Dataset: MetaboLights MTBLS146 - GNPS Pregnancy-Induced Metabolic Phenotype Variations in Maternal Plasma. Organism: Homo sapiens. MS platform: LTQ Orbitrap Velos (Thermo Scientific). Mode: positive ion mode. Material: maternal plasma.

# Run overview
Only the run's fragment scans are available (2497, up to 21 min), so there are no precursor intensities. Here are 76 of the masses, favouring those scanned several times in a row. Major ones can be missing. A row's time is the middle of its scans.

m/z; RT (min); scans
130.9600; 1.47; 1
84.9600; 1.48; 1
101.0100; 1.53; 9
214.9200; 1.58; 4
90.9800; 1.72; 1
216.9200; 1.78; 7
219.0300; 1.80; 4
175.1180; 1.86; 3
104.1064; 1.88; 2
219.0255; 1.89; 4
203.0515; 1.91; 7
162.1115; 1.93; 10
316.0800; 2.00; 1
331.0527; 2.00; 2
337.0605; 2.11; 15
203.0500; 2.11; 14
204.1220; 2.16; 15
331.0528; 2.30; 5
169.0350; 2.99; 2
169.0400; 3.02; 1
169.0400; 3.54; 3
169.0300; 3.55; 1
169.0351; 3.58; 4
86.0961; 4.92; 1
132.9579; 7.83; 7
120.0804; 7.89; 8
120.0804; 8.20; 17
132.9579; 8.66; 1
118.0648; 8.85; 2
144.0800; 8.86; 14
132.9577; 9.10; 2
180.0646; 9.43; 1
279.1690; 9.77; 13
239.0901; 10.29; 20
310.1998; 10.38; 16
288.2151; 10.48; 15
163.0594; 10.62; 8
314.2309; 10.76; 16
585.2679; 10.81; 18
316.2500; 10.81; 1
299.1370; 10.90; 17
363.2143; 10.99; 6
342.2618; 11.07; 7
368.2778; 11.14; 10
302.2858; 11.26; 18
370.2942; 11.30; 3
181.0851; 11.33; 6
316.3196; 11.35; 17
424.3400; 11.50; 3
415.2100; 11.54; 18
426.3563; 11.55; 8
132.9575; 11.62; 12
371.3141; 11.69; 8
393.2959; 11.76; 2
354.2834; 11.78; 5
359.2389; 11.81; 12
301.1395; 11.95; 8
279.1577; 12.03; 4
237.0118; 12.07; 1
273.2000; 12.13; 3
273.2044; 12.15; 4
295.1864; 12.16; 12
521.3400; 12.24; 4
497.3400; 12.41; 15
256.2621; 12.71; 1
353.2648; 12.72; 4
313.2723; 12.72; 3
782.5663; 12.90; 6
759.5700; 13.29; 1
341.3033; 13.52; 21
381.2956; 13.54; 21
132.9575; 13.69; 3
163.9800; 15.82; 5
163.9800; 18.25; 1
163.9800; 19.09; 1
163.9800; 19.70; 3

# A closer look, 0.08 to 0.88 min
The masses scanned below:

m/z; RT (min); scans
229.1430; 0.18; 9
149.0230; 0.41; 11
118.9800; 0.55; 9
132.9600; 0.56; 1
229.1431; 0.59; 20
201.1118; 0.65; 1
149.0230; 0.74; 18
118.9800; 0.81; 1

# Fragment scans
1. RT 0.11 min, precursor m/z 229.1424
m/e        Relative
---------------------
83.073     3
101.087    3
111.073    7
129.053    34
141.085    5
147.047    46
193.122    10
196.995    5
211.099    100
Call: Composition C12H21O4+; not identified further. A better scan would help confirm this. Much of the strong signal is not assigned to this ion.

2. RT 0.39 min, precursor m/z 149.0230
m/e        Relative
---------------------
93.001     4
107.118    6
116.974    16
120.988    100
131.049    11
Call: Best ion formula, uncertain: C8H5O3+. A better scan would help confirm this. Much of the strong signal is not assigned to this ion.

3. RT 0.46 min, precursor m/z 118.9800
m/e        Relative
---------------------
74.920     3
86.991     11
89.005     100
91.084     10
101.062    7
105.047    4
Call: Reads as inorganic or metal-containing ion. A better scan would help confirm this.

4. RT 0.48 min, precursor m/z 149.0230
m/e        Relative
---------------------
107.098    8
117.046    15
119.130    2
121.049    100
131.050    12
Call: Best ion formula, uncertain: C8H5O3+. A better scan would help confirm this. Much of the strong signal is not assigned to this ion.

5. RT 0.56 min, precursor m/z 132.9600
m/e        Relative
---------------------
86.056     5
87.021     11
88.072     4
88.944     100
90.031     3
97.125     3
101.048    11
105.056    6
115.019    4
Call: Reads as inorganic or metal-containing ion. A better scan would help confirm this.

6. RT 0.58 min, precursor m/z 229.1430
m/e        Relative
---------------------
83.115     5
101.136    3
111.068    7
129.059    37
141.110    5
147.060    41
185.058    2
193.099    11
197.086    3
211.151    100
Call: Composition C12H21O4+; not identified further. A better scan would help confirm this. Much of the strong signal is not assigned to this ion.

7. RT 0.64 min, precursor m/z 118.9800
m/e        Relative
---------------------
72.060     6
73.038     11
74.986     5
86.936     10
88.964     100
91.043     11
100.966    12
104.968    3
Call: Reads as inorganic or metal-containing ion.

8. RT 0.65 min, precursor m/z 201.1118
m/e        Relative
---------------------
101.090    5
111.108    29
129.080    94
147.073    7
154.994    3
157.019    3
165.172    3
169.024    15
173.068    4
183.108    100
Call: Best ion formula, uncertain: C10H17O4+. A better scan would help confirm this. Much of the strong signal is not assigned to this ion.

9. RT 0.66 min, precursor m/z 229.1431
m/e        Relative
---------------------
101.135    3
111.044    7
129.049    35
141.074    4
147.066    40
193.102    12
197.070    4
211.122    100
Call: Composition C12H21O4+; not identified further. A better scan would help confirm this. Much of the strong signal is not assigned to this ion.

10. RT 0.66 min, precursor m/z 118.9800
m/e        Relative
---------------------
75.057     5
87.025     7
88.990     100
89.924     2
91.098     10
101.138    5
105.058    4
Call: Reads as inorganic or metal-containing ion. A better scan would help confirm this.

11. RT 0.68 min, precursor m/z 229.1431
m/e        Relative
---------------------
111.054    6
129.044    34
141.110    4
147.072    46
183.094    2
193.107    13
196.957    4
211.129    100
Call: Best ion formula, uncertain: C12H21O4+. A better scan would help confirm this.

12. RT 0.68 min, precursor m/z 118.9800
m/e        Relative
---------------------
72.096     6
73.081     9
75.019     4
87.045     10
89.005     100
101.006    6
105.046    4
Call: Reads as inorganic or metal-containing ion. A better scan would help confirm this.

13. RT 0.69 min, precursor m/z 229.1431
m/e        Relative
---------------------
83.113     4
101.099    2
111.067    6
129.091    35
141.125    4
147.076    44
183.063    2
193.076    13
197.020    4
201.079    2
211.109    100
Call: Best ion formula, uncertain: C12H21O4+. A better scan would help confirm this. Much of the strong signal is not assigned to this ion.

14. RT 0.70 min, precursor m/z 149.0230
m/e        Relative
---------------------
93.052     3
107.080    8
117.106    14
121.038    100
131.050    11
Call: Best ion formula, uncertain: C8H5O3+. A better scan would help confirm this. Much of the strong signal is not assigned to this ion.

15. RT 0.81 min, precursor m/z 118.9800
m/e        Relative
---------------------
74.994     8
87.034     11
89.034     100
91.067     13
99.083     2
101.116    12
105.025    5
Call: Reads as inorganic or metal-containing ion. A better scan would help confirm this.

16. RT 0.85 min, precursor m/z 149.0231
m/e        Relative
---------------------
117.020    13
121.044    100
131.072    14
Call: Best ion formula, uncertain: C8H5O3+. A better scan would help confirm this. Much of the strong signal is not assigned to this ion.

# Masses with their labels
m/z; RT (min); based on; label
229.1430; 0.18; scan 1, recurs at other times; probably C12H21O4+ (the spectrum may be mixed) (perhaps background, or a peak's tail)
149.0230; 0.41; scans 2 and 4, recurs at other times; tentatively C8H5O3+ (the spectrum may be mixed) (perhaps background, or a peak's tail)
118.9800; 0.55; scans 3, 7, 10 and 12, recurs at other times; probably an inorganic or metal-containing ion (perhaps background, or a peak's tail)
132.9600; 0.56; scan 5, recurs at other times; probably an inorganic or metal-containing ion (perhaps background, or a peak's tail)
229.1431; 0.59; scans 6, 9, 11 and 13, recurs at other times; probably C12H21O4+ (the spectrum may be mixed) (perhaps background, or a peak's tail)
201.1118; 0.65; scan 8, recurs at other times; tentatively C10H17O4+ (the spectrum may be mixed) (perhaps background, or a peak's tail)
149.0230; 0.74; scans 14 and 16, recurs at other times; tentatively C8H5O3+ (the spectrum may be mixed) (perhaps background, or a peak's tail)
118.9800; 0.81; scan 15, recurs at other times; probably an inorganic or metal-containing ion (perhaps background, or a peak's tail)